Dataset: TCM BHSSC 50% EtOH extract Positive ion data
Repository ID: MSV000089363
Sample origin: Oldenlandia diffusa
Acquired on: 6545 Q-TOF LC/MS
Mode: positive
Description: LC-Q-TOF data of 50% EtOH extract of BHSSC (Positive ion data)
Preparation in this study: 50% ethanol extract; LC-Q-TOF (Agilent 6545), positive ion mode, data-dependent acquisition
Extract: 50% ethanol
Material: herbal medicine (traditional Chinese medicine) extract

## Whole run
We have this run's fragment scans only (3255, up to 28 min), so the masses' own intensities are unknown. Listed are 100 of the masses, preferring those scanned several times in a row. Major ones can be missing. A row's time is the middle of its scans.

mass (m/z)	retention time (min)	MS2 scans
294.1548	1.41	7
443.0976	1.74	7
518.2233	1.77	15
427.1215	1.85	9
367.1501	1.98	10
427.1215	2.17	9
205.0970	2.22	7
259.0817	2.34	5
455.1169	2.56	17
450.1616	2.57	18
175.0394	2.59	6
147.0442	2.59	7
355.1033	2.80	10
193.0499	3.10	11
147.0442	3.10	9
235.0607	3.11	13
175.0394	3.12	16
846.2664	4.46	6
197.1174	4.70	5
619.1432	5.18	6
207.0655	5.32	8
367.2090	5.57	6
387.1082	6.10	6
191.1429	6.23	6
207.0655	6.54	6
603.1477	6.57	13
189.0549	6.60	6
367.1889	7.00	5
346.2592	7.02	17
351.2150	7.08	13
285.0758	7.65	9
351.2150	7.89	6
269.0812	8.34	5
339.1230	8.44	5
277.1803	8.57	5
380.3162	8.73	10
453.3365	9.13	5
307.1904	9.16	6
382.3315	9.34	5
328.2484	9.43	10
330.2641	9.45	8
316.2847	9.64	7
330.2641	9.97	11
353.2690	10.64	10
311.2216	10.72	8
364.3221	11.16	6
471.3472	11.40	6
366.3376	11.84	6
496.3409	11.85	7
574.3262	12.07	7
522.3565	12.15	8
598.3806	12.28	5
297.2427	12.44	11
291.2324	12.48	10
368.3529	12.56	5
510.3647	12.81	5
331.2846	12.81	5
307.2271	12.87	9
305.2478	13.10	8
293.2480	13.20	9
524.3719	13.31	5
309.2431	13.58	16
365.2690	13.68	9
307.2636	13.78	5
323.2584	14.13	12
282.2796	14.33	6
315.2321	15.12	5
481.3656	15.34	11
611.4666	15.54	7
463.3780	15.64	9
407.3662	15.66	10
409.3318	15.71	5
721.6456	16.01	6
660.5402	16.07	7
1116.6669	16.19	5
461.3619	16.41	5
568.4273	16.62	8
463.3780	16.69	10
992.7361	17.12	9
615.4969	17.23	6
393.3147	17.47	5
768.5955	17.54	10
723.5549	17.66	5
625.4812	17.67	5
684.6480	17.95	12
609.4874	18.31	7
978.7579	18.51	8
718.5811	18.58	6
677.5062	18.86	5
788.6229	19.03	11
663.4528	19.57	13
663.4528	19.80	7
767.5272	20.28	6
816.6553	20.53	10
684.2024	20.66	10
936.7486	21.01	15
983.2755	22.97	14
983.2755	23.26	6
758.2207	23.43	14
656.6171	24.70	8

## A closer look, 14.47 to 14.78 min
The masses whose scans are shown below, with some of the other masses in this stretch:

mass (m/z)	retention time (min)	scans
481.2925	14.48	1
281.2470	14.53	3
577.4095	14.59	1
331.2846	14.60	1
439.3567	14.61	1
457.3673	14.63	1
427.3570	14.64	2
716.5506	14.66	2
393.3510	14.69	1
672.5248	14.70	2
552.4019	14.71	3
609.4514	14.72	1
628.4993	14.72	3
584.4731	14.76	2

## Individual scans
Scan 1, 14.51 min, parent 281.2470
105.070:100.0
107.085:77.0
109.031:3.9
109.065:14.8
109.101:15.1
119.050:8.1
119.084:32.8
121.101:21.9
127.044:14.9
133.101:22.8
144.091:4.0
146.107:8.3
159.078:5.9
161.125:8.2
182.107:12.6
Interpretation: C18H33O2+; most likely C18H32O2 as [M+H]+. No structure assigned.
Peak assignments: m/z 105.070 C8H9+ | m/z 107.085 C8H11+ loss of C10H22O2 | m/z 109.065 C7H9O+ loss of C11H24O | m/z 109.101 C8H13+ loss of C10H20O2

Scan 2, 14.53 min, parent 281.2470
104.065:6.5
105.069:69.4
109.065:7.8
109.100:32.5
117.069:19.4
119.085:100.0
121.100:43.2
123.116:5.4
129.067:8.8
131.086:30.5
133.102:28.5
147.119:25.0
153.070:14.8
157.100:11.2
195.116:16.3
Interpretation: C18H33O2+; most likely C18H32O2 as [M+H]+. No structure assigned.
Peak assignments: m/z 105.069 C8H9+ | m/z 109.065 C7H9O+ loss of C11H24O | m/z 109.100 C8H13+ loss of C10H20O2 | m/z 117.069 C9H9+ | m/z 119.085 C9H11+ | m/z 123.116 C9H15+ loss of C9H18O2 | m/z 131.086 C10H11+

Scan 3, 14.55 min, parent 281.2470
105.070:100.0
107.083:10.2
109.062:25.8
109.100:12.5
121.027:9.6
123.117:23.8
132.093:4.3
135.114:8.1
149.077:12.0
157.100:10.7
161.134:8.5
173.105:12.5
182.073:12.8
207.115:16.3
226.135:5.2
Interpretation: Tentative composition C18H33O2+.
Peak assignments: m/z 105.070 C8H9+ | m/z 109.100 C8H13+ loss of C10H20O2 | m/z 123.117 C9H15+ loss of C9H18O2
Chance of each structure for C18H32O2 [M+H]+: 7Z,11E-Hexadecadienyl acetate, CCCCC=CCCC=CCCCCCCOC(C)=O 11% | 2-[(3Z,6Z)-nona-3,6-dienoxy]-5-pentyloxolane, CCC=CCC=CCCOC1CCC(CCCCC)O1 5% | 6E,11Z-Hexadecadienyl acetate, CCCCC=CCCCC=CCCCCCOC(C)=O 3% | something else 81%

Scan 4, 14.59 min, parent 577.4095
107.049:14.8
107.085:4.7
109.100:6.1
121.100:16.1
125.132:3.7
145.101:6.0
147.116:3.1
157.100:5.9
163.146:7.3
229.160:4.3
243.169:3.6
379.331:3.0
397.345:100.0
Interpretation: C34H57O7+; most likely C34H56O7 as [M+H]+. No structure assigned.
Peak assignments: m/z 107.049 C7H7O+ | m/z 107.085 C8H11+ | m/z 109.100 C8H13+ | m/z 145.101 C11H13+ | m/z 157.100 C12H13+ | m/z 397.345 C28H45O+ loss of C6H12O6

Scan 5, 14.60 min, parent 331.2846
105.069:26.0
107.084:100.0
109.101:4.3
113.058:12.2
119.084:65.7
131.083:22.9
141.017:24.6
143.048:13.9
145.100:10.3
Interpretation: Tentative composition C19H39O4+. This spectrum alone may not be enough to confirm it. Some main peaks are unassigned, so the spectrum may be mixed.

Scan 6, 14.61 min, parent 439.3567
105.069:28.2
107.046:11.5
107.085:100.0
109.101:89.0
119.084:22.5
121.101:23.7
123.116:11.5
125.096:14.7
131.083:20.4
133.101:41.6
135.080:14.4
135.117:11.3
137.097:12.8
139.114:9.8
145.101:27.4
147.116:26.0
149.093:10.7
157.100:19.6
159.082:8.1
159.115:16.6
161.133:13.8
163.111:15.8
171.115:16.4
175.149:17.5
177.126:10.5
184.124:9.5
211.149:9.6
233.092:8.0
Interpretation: The ion is C30H47O2+.
Peak assignments: m/z 105.069 C8H9+ | m/z 107.085 C8H11+ | m/z 109.101 C8H13+ | m/z 123.116 C9H15+ | m/z 125.096 C8H13O+ | m/z 135.080 C9H11O+ | m/z 135.117 C10H15+ | m/z 137.097 C9H13O+ | m/z 145.101 C11H13+ | m/z 147.116 C11H15+ | m/z 157.100 C12H13+ | m/z 161.133 C12H17+ | m/z 163.111 C11H15O+ | m/z 177.126 C12H17O+ | m/z 211.149 C16H19+

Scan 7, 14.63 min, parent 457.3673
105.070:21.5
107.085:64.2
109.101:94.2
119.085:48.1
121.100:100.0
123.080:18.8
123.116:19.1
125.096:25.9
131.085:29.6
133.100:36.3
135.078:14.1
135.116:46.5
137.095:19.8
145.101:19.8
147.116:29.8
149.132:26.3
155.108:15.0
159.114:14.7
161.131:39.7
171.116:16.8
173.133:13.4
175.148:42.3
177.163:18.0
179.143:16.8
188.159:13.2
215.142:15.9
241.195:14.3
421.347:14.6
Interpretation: C30H49O3+; most likely C30H48O3 as [M+H]+. No structure assigned.
Peak assignments: m/z 105.070 C8H9+ | m/z 107.085 C8H11+ | m/z 109.101 C8H13+ | m/z 119.085 C9H11+ | m/z 123.080 C8H11O+ | m/z 123.116 C9H15+ | m/z 125.096 C8H13O+ | m/z 131.085 C10H11+ | m/z 135.116 C10H15+ | m/z 137.095 C9H13O+ | m/z 145.101 C11H13+ | m/z 147.116 C11H15+ | m/z 149.132 C11H17+ | m/z 171.116 C13H15+ | m/z 173.133 C13H17+ | m/z 175.148 C13H19+ | m/z 177.163 C13H21+ | m/z 179.143 C12H19O+ | m/z 215.142 C15H19O+ | m/z 241.195 C18H25+ | m/z 421.347 C30H45O+ loss of 2 H2O

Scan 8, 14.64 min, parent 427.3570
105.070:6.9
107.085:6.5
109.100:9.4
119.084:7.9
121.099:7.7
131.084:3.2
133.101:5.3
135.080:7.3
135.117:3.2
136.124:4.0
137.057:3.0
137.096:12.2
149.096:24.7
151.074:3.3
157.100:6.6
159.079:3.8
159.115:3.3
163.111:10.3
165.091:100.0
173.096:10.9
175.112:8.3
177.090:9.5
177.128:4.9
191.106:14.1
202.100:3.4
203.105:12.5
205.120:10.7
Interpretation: Tentative composition C29H47O2+.
Peak assignments: m/z 105.070 C8H9+ | m/z 107.085 C8H11+ | m/z 109.100 C8H13+ | m/z 119.084 C9H11+ | m/z 135.080 C9H11O+ | m/z 137.096 C9H13O+ | m/z 149.096 C10H13O+ | m/z 157.100 C12H13+ | m/z 163.111 C11H15O+ | m/z 165.091 C10H13O2+ | m/z 173.096 C12H13O+ | m/z 177.090 C11H13O2+ | m/z 177.128 C12H17O+ | m/z 191.106 C12H15O2+ | m/z 203.105 C13H15O2+
Chance of each structure for C29H46O2 [M+H]+: CC(C)=CCCC(C)=CCCC(C)CCCC1(C)CCc2c(C)c(O)c(C)c(C)c2O1 45% | something else 55%

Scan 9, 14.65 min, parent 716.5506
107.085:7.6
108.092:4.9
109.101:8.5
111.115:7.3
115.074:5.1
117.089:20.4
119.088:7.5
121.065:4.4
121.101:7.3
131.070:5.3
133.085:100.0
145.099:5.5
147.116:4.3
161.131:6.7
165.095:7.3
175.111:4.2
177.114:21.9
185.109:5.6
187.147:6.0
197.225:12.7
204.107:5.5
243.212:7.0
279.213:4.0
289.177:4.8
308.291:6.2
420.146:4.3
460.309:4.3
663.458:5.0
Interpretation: Tentative composition C36H78NO12+.
Peak assignments: m/z 107.085 C8H11+ | m/z 109.101 C8H13+ | m/z 115.074 C6H11O2+ | m/z 121.065 C8H9O+ | m/z 131.070 C6H11O3+ | m/z 147.116 C11H15+ | m/z 161.131 C12H17+ | m/z 175.111 C12H15O+ | m/z 177.114 C11H15NO+• | m/z 187.147 C14H19+ | m/z 197.225 C14H29+ | m/z 289.177 C18H25O3+

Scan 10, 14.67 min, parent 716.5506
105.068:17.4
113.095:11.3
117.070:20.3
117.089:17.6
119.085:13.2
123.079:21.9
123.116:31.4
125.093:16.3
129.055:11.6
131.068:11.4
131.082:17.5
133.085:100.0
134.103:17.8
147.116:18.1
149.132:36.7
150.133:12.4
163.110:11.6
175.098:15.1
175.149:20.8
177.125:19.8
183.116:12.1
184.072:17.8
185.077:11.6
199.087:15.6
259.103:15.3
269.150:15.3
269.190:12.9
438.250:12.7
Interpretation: C36H78NO12+; most likely C36H74O12 as [M+NH4]+. No structure assigned. A better scan would help confirm this.
Peak assignments: m/z 113.095 C7H13O+ | m/z 119.085 C9H11+ | m/z 123.079 C8H11O+ | m/z 123.116 C9H15+ | m/z 147.116 C11H15+ | m/z 149.132 C11H17+ | m/z 163.110 C11H15O+ | m/z 175.098 C11H13NO+• | m/z 183.116 C14H15+ | m/z 259.103 C11H17NO6+• | m/z 269.190 C19H25O+

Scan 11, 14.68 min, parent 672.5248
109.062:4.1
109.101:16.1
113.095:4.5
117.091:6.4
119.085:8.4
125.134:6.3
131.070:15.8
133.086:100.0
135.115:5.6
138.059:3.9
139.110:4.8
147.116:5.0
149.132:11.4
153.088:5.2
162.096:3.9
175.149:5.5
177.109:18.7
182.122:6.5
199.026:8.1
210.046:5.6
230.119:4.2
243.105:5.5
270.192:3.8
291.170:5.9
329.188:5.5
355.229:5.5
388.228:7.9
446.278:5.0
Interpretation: Tentative composition C34H74NO11+.
Peak assignments: m/z 109.101 C8H13+ | m/z 117.091 C6H13O2+ | m/z 119.085 C9H11+ | m/z 131.070 C6H11O3+ | m/z 135.115 C10H15+ | m/z 147.116 C11H15+ | m/z 149.132 C11H17+
Chance of each structure for C34H70O11 [M+NH4]+: CCCCCCCCCCCCCCOCCOCCOCCOCCOCCOCCOCCOCCOCCOCCO 19% | CCCCCCCCOCCOCCOCCOCCOCCOCCOCCOCCOCCOCCOCCCCCC 8% | CCCCCCCOCCOCCOCCOCCOCCOCCOCCOCCOCCOCCOCCCCCCC 3% | something else 70%

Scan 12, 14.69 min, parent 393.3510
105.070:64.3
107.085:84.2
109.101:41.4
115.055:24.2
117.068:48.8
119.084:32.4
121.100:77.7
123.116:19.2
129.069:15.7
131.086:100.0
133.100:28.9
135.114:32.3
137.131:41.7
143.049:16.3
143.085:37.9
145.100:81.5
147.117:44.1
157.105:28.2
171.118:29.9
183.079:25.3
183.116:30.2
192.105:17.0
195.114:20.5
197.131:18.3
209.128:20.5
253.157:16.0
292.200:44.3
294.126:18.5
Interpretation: Tentative composition C29H45+.
Peak assignments: m/z 105.070 C8H9+ | m/z 107.085 C8H11+ | m/z 109.101 C8H13+ | m/z 123.116 C9H15+ | m/z 129.069 C10H9+ | m/z 131.086 C10H11+ | m/z 137.131 C10H17+ | m/z 143.085 C11H11+ | m/z 145.100 C11H13+ | m/z 147.117 C11H15+ | m/z 183.116 C14H15+ | m/z 197.131 C15H17+ loss of C14H28

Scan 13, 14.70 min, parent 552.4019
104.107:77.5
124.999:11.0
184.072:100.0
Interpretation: lysophosphatidylcholine; LPC 20:0; C28H58NO7P; [M+H]+. Branching and the place of the chain on the backbone are not determined.
Peak assignments: m/z 104.107 C5H14NO+ | m/z 124.999 C2H6O4P+ | m/z 184.072 C5H15NO4P+

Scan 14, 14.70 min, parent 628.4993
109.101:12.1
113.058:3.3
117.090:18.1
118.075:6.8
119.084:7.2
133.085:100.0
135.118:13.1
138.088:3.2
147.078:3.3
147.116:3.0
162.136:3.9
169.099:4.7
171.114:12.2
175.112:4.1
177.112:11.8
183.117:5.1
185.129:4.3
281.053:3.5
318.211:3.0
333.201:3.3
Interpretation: C32H70NO10+; most likely C32H66O10 as [M+NH4]+. No structure assigned. A better scan would help confirm this.
Peak assignments: m/z 109.101 C8H13+ | m/z 117.090 C6H13O2+ | m/z 175.112 C12H15O+ | m/z 177.112 C8H17O4+
Chance of each structure for C32H66O10 [M+NH4]+: CCCCCCCCCCCCCCOCCOCCOCCOCCOCCOCCOCCOCCOCCO 24% | CCCCCCCCOCCOCCOCCOCCOCCOCCOCCOCCOCCOCCCCCC 3% | CCCCCCCOCCOCCOCCOCCOCCOCCOCCOCCOCCOCCCCCCC 3% | something else 70%

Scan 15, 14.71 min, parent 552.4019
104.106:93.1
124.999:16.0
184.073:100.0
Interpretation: Level 3: LPC 20:0 | C28H58NO7P | [M+H]+.
Peak assignments: m/z 104.106 C5H14NO+ | m/z 124.999 C2H6O4P+ | m/z 184.073 C5H15NO4P+

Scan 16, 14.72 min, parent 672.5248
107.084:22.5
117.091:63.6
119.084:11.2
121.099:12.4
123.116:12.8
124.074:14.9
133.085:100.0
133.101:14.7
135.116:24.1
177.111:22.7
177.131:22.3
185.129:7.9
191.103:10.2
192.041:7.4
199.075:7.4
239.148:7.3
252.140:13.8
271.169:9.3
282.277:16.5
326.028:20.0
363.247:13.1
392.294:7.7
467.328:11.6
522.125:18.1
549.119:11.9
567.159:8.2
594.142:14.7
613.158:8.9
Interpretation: Tentative composition C34H74NO11+.
Peak assignments: m/z 107.084 C8H11+ | m/z 117.091 C6H13O2+ | m/z 123.116 C9H15+ | m/z 135.116 C10H15+ | m/z 177.111 C8H17O4+ | m/z 199.075 C13H11O2+ | m/z 239.148 C10H23O6+ | m/z 271.169 C18H23O2+ | m/z 282.277 C18H36NO+
Chance of each structure for C34H70O11 [M+NH4]+: CCCCCCCCCCCCCCOCCOCCOCCOCCOCCOCCOCCOCCOCCOCCO 14% | something else 86%

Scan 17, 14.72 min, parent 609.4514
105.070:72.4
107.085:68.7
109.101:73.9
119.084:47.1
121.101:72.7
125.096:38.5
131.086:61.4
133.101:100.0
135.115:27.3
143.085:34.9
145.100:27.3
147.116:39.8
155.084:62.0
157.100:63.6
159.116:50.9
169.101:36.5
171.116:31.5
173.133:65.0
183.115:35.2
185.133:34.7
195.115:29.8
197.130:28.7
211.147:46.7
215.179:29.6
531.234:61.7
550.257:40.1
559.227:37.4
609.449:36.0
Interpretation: Low-mass fragments fit 173.133 C13H17+, 171.116 C13H15+, 169.101 C13H13+, 159.116 C12H15+, 157.100 C12H13+, 147.116 C11H15+, 143.085 C11H11+, 131.086 C10H11+, 125.096 C8H13O+, 119.084 C9H11+, 109.101 C8H13+, 107.085 C8H11+, 105.070 C8H9+. Formula candidates: C39H61O5+, score 0.45. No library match.

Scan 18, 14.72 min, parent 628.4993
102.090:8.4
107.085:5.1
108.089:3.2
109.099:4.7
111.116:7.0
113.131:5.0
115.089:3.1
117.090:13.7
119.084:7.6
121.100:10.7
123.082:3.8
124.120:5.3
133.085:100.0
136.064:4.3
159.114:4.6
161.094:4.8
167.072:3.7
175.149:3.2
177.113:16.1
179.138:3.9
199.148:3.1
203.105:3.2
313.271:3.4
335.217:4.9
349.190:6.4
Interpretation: C32H70NO10+; most likely C32H66O10 as [M+NH4]+. No structure assigned. Likely class: Organooxygen compounds.
Peak assignments: m/z 107.085 C8H11+ | m/z 111.116 C8H15+ | m/z 113.131 C8H17+ | m/z 117.090 C6H13O2+ | m/z 119.084 C9H11+
Chance of each structure for C32H66O10 [M+NH4]+: CCCCCCCCCCCCCCOCCOCCOCCOCCOCCOCCOCCOCCOCCO 38% | CCCCCCCCOCCOCCOCCOCCOCCOCCOCCOCCOCCOCCCCCC 13% | CCCCCCCCCCCCOCCCCOCCOCCOCCOCCOCCOCCOCCOCCO 5% | CCCCCCCOCCOCCOCCOCCOCCOCCOCCOCCOCCOCCCCCCC 3% | something else 41%

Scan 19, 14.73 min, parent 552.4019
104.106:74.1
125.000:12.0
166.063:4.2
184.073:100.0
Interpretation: Lipid: LPC 20:0 (C28H58NO7P, [M+H]+). Branching and the place of the chain on the backbone are not determined.
Peak assignments: m/z 104.106 C5H14NO+ | m/z 125.000 C2H6O4P+ | m/z 166.063 C5H13NO3P+ | m/z 184.073 C5H15NO4P+

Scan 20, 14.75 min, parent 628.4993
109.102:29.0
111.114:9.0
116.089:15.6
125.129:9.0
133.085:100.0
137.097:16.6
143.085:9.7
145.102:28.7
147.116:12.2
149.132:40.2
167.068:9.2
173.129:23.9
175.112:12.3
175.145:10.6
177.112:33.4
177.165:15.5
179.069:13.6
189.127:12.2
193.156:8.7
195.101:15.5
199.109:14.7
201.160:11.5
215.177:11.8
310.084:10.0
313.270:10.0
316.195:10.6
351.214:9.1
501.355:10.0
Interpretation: C32H70NO10+; most likely C32H66O10 as [M+NH4]+. No structure assigned.
Peak assignments: m/z 109.102 C8H13+ | m/z 143.085 C11H11+ | m/z 147.116 C11H15+ | m/z 149.132 C11H17+ | m/z 175.112 C12H15O+ | m/z 177.112 C8H17O4+ | m/z 179.069 C10H11O3+ | m/z 189.127 C13H17O+ | m/z 195.101 C11H15O3+
Chance of each structure for C32H66O10 [M+NH4]+: CCCCCCCCCCCCCCOCCOCCOCCOCCOCCOCCOCCOCCOCCO 38% | CCCCCCCCOCCOCCOCCOCCOCCOCCOCCOCCOCCOCCCCCC 5% | CCCCCCCOCCOCCOCCOCCOCCOCCOCCOCCOCCOCCCCCCC 4% | something else 53%

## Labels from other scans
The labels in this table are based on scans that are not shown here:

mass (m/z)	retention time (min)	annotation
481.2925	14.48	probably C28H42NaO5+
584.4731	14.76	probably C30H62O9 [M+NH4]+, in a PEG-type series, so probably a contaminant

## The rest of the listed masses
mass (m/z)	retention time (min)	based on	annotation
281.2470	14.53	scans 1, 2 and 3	probably C18H32O2 [M+H]+
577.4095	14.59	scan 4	probably C34H56O7 [M+H]+
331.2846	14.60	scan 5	tentatively C19H39O4+ (the spectrum may be mixed)
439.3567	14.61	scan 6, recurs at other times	C30H47O2+ (perhaps background, or a peak's tail)
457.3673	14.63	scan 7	probably C30H48O3 [M+H]+
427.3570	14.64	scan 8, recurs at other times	tentatively C29H47O2+ (perhaps background, or a peak's tail)
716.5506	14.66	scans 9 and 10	probably C36H74O12 [M+NH4]+, in a PEG-type series, so probably a contaminant
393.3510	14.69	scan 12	tentatively C29H45+
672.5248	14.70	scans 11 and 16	tentatively C34H74NO11+, in a PEG-type series, so probably a contaminant
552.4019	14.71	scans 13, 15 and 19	LPC 20:0, C28H58NO7P [M+H]+
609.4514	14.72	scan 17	unknown
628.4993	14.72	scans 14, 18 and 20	probably C32H66O10 [M+NH4]+, in a PEG-type series, so probably a contaminant